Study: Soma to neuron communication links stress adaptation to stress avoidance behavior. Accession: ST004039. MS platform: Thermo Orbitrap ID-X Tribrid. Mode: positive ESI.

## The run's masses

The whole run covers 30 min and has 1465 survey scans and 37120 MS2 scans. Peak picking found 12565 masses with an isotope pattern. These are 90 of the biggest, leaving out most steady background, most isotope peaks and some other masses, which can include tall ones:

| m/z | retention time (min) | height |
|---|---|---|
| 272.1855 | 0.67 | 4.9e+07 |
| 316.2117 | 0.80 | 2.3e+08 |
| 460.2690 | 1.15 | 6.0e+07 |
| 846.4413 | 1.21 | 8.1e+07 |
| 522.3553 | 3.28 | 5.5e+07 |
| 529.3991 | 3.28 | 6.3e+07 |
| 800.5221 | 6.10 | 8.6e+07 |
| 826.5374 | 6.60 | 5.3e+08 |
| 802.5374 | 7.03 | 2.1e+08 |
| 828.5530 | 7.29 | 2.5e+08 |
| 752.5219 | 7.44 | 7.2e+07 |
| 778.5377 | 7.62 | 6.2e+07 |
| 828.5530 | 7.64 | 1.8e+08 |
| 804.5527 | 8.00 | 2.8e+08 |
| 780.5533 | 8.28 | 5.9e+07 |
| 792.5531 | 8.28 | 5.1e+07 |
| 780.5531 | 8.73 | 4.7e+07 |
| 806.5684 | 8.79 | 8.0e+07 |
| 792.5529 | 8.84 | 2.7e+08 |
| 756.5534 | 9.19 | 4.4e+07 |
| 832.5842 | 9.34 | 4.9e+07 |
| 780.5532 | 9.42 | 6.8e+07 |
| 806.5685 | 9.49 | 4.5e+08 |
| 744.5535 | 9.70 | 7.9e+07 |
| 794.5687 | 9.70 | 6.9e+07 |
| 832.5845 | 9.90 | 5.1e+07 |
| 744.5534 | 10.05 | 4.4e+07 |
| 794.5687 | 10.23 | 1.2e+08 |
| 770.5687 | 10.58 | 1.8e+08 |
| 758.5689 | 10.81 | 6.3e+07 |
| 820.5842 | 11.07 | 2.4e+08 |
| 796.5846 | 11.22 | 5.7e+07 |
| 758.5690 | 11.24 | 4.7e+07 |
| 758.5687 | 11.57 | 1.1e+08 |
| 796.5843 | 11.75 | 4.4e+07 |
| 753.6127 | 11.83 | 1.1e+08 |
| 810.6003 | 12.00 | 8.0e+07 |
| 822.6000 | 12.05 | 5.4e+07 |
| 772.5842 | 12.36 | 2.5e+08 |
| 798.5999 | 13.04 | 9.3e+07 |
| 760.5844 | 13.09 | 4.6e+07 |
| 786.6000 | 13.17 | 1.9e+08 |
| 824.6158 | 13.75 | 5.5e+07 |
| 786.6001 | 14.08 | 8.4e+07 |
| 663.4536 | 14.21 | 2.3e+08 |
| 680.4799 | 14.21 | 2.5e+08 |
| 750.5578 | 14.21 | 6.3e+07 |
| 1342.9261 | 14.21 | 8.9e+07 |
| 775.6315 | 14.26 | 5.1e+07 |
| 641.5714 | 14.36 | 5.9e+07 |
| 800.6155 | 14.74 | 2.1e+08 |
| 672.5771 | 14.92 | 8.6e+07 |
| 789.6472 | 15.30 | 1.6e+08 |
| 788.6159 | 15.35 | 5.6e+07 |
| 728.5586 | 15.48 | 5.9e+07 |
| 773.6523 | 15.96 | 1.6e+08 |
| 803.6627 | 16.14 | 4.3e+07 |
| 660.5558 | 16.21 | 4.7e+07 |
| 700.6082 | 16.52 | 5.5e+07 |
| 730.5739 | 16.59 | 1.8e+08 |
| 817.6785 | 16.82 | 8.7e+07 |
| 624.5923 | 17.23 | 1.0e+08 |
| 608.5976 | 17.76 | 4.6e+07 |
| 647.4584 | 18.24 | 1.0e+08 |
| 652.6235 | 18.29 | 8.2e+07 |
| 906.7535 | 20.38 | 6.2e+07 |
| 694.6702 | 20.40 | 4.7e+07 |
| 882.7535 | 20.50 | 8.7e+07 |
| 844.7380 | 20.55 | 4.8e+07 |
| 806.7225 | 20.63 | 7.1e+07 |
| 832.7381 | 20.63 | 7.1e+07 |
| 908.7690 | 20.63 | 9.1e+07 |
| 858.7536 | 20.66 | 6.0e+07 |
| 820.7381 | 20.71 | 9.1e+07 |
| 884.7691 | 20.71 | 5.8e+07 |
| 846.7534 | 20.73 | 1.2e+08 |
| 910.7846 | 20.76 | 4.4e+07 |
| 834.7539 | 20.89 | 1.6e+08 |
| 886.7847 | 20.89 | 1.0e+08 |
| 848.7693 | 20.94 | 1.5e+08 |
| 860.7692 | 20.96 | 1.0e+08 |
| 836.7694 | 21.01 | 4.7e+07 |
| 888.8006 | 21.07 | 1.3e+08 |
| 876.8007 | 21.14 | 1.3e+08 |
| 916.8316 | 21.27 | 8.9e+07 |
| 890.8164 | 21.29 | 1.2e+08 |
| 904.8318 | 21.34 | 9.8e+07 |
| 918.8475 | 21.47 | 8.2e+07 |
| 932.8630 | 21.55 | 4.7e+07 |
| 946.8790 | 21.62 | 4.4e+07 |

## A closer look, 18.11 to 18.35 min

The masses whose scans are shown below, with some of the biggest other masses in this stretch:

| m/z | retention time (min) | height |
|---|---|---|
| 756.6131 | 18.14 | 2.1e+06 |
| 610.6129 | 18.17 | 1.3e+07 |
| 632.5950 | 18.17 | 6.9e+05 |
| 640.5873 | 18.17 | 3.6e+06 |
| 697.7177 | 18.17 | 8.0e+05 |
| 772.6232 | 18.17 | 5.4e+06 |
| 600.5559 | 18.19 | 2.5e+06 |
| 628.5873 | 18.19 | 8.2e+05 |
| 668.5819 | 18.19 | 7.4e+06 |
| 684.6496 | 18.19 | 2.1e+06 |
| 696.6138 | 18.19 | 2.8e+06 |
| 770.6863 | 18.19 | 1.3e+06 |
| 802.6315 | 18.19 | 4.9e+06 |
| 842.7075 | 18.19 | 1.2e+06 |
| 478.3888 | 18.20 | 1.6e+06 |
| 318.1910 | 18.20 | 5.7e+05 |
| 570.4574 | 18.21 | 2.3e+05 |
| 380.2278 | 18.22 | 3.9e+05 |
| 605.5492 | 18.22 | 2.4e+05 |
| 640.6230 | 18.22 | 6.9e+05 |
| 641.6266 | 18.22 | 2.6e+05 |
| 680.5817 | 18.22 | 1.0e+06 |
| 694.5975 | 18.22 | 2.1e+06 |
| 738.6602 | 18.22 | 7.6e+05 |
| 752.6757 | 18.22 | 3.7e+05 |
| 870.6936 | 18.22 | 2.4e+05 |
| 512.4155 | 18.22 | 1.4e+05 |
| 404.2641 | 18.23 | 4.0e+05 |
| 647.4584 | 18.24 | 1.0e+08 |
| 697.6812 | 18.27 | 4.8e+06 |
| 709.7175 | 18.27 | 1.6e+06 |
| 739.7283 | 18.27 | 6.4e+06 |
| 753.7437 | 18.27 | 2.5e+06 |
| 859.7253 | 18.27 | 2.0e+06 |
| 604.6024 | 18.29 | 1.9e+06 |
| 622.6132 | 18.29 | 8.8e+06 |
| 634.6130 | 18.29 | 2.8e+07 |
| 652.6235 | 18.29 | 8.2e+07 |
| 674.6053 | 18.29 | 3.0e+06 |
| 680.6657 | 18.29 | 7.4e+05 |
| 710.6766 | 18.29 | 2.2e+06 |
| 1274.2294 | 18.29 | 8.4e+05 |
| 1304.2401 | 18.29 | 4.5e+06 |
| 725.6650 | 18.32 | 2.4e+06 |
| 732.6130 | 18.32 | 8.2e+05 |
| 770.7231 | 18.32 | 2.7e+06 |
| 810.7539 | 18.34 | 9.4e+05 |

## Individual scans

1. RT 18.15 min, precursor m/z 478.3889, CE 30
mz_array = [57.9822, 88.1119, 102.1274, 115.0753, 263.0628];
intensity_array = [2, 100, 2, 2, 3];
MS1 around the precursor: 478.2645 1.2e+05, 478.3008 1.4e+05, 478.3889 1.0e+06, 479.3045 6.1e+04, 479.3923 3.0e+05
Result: Best ion formula, uncertain: C29H52NO4+.
Assigned peaks:
m/z 88.1119 C5H14N+

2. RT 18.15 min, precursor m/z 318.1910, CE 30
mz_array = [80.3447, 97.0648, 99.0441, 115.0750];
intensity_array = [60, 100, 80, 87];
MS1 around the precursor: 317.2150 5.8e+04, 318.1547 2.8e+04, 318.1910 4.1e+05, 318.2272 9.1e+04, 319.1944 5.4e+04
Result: The ion is C15H28NO6+.
Assigned peaks:
m/z 97.0648 C6H9O+
m/z 99.0441 C5H7O2+
m/z 115.0750 C6H11O2+

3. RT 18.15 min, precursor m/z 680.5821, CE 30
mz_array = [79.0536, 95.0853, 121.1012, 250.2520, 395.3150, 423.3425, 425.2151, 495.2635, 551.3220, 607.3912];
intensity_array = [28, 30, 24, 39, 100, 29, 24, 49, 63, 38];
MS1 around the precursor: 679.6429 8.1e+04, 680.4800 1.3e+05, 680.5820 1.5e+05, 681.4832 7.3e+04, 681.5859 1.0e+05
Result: Best ion formula, uncertain: C41H78NO6+.
Assigned peaks:
m/z 79.0536 C6H7+
m/z 95.0853 C7H11+
m/z 121.1012 C9H13+
m/z 250.2520 C17H32N+
m/z 395.3150 C24H43O4+

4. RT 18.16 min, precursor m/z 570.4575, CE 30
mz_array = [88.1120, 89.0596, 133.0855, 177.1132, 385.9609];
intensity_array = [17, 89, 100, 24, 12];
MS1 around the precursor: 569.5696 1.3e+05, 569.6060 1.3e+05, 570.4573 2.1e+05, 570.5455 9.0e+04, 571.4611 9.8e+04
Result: Best ion formula, uncertain: C29H64NO9+.
Assigned peaks:
m/z 89.0596 C4H9O2+
m/z 133.0855 C6H13O3+

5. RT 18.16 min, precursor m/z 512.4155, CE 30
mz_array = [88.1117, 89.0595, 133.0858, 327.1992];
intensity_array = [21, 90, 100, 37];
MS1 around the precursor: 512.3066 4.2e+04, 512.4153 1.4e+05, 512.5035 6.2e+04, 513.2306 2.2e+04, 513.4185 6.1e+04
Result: The ion is C26H58NO8+.
Assigned peaks:
m/z 89.0595 C4H9O2+
m/z 133.0858 C6H13O3+

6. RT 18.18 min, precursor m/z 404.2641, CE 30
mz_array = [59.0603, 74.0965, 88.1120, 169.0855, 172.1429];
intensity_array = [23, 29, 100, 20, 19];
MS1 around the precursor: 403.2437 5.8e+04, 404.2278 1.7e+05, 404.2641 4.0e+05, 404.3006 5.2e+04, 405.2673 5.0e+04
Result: Best ion formula, uncertain: C20H38NO7+. A better scan would help confirm this.
Assigned peaks:
m/z 74.0965 C4H12N+
m/z 88.1120 C5H14N+
m/z 169.0855 C9H13O3+

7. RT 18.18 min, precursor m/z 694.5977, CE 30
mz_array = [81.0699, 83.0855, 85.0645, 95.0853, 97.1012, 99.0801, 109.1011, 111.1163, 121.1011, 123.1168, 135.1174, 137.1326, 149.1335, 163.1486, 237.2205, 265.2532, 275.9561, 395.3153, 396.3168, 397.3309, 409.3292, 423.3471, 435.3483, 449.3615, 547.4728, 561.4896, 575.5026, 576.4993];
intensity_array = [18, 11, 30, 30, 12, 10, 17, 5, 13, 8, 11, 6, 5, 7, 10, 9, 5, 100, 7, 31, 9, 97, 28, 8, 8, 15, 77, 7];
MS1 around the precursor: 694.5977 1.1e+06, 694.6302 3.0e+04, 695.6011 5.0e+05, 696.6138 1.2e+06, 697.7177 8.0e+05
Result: Lipid: TG 39:2 (C42H76O6, [M+NH4]+).
Assigned peaks:
m/z 81.0699 C6H9+
m/z 83.0855 C6H11+
m/z 85.0645 C5H9O+
m/z 95.0853 C7H11+
m/z 97.1012 C7H13+
m/z 99.0801 C6H11O+
m/z 109.1011 C8H13+
m/z 111.1163 C8H15+
m/z 121.1011 C9H13+
m/z 123.1168 C9H15+
m/z 135.1174 C10H15+
m/z 137.1326 C10H17+
m/z 163.1486 C12H19+
m/z 237.2205 C16H29O+
m/z 395.3153 C24H43O4+
m/z 397.3309 C24H45O4+
m/z 409.3292 C25H45O4+
m/z 423.3471 C26H47O4+
m/z 449.3615 C28H49O4+
m/z 561.4896 C39H63NO+•
m/z 575.5026 C37H67O4+ loss of C5H13NO2

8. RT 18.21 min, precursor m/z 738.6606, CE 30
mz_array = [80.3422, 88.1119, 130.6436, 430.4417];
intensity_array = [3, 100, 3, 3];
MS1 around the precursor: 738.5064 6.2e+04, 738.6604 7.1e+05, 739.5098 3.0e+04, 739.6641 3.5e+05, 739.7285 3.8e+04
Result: Best ion formula, uncertain: C45H88NO6+. A better scan would help confirm this.
Assigned peaks:
m/z 88.1119 C5H14N+

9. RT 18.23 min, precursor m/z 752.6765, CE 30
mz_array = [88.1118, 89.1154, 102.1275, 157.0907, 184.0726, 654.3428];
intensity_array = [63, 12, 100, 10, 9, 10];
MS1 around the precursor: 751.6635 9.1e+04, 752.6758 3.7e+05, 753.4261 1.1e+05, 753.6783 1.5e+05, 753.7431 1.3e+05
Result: Best ion formula, uncertain: C46H90NO6+.

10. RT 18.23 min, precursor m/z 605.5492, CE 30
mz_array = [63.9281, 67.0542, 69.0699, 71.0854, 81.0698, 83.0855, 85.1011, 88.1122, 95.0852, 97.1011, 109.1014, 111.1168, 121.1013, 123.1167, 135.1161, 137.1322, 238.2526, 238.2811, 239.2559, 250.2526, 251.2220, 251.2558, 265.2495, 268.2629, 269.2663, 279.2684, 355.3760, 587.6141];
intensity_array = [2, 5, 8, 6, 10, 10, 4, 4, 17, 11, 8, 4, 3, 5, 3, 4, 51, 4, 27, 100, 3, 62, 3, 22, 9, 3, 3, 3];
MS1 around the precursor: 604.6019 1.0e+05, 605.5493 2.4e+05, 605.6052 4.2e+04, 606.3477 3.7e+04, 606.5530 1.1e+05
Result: Small ions: 97.1011 C7H13+, 95.0852 C7H11+, 83.0855 C6H11+, 81.0698 C6H9+, 71.0854 C5H11+, 69.0699 C5H9+.

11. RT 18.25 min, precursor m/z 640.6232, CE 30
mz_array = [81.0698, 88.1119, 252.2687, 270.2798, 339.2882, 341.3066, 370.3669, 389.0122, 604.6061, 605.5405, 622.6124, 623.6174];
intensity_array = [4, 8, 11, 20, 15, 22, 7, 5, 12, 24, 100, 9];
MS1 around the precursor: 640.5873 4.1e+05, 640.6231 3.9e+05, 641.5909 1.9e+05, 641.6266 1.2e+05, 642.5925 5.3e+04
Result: C40H82NO4+; most likely C40H81NO4 as [M+H]+. No structure assigned. Class: Sphingolipids. A better scan would help confirm this. The spectrum may be mixed.
Assigned peaks:
m/z 81.0698 C6H9+
m/z 88.1119 C5H14N+
m/z 252.2687 C17H34N+
m/z 339.2882 C21H39O3+
m/z 370.3669 C23H48NO2+
m/z 622.6124 C40H80NO3+ loss of H2O

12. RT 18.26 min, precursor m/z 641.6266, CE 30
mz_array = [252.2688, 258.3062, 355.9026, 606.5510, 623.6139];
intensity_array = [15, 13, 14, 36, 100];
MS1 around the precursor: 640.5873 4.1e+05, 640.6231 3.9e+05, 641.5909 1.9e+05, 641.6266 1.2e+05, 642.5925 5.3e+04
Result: Likely inorganic or metal-containing ion. The spectrum may be mixed.

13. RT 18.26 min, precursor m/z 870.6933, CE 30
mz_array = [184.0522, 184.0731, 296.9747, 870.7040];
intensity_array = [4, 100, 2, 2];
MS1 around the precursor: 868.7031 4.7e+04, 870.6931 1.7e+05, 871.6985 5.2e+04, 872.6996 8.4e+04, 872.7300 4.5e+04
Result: C50H97NO8P+; most likely C50H96NO8P as [M+H]+. No structure assigned.
Assigned peaks:
m/z 184.0731 C5H15NO4P+

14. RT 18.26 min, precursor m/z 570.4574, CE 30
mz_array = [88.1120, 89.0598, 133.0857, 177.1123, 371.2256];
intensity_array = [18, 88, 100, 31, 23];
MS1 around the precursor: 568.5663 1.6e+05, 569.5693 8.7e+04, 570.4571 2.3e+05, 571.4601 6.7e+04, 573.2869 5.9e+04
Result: C29H64NO9+; most likely C29H60O9 as [M+NH4]+. No structure assigned.
Assigned peaks:
m/z 89.0598 C4H9O2+
m/z 133.0857 C6H13O3+
m/z 177.1123 C8H17O4+
Possible structures for C29H60O9 [M+NH4]+ (probability):
CCCCCCCCCCCC(C)OCCOCCOCCOCCOCCOCCOCCOCCO: 26%
CCCCCCCCCCCCCOCCOCCOCCOCCOCCOCCOCCOCCO: 14%
CCCCCCCCCCC(CC)OCCOCCOCCOCCOCCOCCOCCOCCO (in silico): 4%
CCCCCCC(CCCCCC)OCCOCCOCCOCCOCCOCCOCCOCCO (in silico): 3%
something else: 53%

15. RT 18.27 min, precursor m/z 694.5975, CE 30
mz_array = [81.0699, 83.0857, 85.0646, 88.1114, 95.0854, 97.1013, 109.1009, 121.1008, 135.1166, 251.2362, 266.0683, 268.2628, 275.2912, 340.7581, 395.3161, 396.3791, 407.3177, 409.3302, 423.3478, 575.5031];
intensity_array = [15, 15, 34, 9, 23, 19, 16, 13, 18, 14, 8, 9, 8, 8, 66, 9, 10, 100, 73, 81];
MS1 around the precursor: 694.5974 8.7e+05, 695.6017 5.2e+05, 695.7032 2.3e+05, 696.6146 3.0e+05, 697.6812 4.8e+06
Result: The ion is C42H80NO6+.
Assigned peaks:
m/z 81.0699 C6H9+
m/z 83.0857 C6H11+
m/z 85.0646 C5H9O+
m/z 95.0854 C7H11+
m/z 97.1013 C7H13+
m/z 109.1009 C8H13+
m/z 121.1008 C9H13+
m/z 135.1166 C10H15+
m/z 251.2362 C17H31O+
m/z 268.2628 C17H34NO+
m/z 409.3302 C25H45O4+
m/z 575.5031 C37H67O4+ loss of C5H13NO2

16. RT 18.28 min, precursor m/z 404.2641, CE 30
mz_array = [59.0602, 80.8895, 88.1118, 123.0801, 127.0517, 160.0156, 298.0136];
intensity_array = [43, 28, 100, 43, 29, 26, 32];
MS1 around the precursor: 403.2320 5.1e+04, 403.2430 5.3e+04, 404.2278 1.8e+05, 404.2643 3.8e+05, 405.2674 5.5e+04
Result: Best ion formula, uncertain: C20H38NO7+. A better scan would help confirm this.
Assigned peaks:
m/z 88.1118 C5H14N+
m/z 123.0801 C8H11O+

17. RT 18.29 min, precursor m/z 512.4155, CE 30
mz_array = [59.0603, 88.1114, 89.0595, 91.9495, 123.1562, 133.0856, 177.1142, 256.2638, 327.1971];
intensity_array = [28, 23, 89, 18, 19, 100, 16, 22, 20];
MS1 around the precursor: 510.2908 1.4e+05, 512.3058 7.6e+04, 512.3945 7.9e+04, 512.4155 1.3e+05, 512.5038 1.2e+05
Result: The ion is C26H58NO8+. Class: Organooxygen compounds.
Assigned peaks:
m/z 89.0595 C4H9O2+
m/z 133.0856 C6H13O3+
m/z 177.1142 C11H15NO+•
m/z 256.2638 C16H34NO+

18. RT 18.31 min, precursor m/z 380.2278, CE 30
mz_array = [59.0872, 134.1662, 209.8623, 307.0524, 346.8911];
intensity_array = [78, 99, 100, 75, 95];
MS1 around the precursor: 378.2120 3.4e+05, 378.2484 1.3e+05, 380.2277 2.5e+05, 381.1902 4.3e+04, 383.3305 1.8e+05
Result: Best ion formula, uncertain: C17H34NO8+. This ion alone may not settle the call. Much of the strong signal is not assigned to this ion.

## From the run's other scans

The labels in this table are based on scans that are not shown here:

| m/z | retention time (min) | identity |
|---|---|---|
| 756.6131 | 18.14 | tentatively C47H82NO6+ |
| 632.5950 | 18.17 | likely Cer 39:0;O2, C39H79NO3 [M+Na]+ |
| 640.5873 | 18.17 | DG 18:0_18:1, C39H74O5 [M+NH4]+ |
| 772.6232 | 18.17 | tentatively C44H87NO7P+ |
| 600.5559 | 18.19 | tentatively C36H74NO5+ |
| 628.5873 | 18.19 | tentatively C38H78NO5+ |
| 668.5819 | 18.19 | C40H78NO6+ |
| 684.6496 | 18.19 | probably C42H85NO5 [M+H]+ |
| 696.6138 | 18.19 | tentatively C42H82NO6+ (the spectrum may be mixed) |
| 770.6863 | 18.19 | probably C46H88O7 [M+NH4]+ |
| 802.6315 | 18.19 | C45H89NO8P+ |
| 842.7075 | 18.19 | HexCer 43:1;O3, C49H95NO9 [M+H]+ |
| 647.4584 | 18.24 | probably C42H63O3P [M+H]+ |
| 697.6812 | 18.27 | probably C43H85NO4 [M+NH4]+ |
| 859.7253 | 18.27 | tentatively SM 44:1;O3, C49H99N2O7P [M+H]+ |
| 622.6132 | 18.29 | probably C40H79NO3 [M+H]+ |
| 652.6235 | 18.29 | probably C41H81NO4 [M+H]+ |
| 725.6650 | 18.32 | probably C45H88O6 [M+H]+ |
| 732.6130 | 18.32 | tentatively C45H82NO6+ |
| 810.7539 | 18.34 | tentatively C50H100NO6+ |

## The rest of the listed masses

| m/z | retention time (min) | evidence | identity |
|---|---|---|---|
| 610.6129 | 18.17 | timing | probably [M+H]+ of the molecule that gives 632.5950 (likely Cer 39:0;O2) |
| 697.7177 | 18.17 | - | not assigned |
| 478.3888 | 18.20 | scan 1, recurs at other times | tentatively C29H52NO4+ (perhaps background, or a peak's tail) |
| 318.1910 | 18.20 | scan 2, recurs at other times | C15H28NO6+ (perhaps background, or a peak's tail) |
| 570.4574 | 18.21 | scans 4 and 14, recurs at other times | probably C29H60O9 [M+NH4]+ (perhaps background, or a peak's tail) |
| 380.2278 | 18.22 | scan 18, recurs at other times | tentatively C17H34NO8+ (the spectrum may be mixed) (perhaps background, or a peak's tail) |
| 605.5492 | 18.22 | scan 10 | not assigned |
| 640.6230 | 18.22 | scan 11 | probably C40H81NO4 [M+H]+ (the spectrum may be mixed) |
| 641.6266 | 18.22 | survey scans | probably an isotope peak of 640.6230 |
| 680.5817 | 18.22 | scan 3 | tentatively C41H78NO6+ |
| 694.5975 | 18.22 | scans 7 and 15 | TG 39:2, C42H76O6 [M+NH4]+ |
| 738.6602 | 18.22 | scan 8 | tentatively C45H88NO6+ |
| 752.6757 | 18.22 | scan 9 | tentatively C46H90NO6+ |
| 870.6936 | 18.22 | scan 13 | probably C50H96NO8P [M+H]+ |
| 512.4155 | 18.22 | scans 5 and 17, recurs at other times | C26H58NO8+ (perhaps background, or a peak's tail) |
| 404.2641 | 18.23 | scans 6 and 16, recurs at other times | tentatively C20H38NO7+ (perhaps background, or a peak's tail) |
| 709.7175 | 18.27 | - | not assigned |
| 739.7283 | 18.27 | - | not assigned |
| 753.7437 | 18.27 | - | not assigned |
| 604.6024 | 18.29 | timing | probably [M+H-H2O]+ of the molecule that gives 622.6132 (C40H79NO3) |
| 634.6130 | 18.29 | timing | probably [M+H-H2O]+ of the molecule that gives 652.6235 (C41H81NO4) |
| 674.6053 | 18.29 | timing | probably [M+Na]+ of the molecule that gives 652.6235 (C41H81NO4) |
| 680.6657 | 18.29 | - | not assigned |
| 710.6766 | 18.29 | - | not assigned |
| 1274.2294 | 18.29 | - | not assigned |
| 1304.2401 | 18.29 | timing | probably [2M+H]+ of the molecule that gives 652.6235 (C41H81NO4) |
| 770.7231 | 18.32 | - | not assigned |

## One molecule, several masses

- At 18.17 min, 2 masses probably come from one molecule, likely Cer 39:0;O2 (C39H79NO3): 632.5950 [M+Na]+ and 610.6129 [M+H]+.
- At 18.29 min, 4 masses probably come from one molecule, C41H81NO4: 652.6235 [M+H]+, 674.6053 [M+Na]+, 634.6130 [M+H-H2O]+ and 1304.2401 [2M+H]+.
- At 18.29 min, 2 masses probably come from one molecule, C40H79NO3: 622.6132 [M+H]+ and 604.6024 [M+H-H2O]+.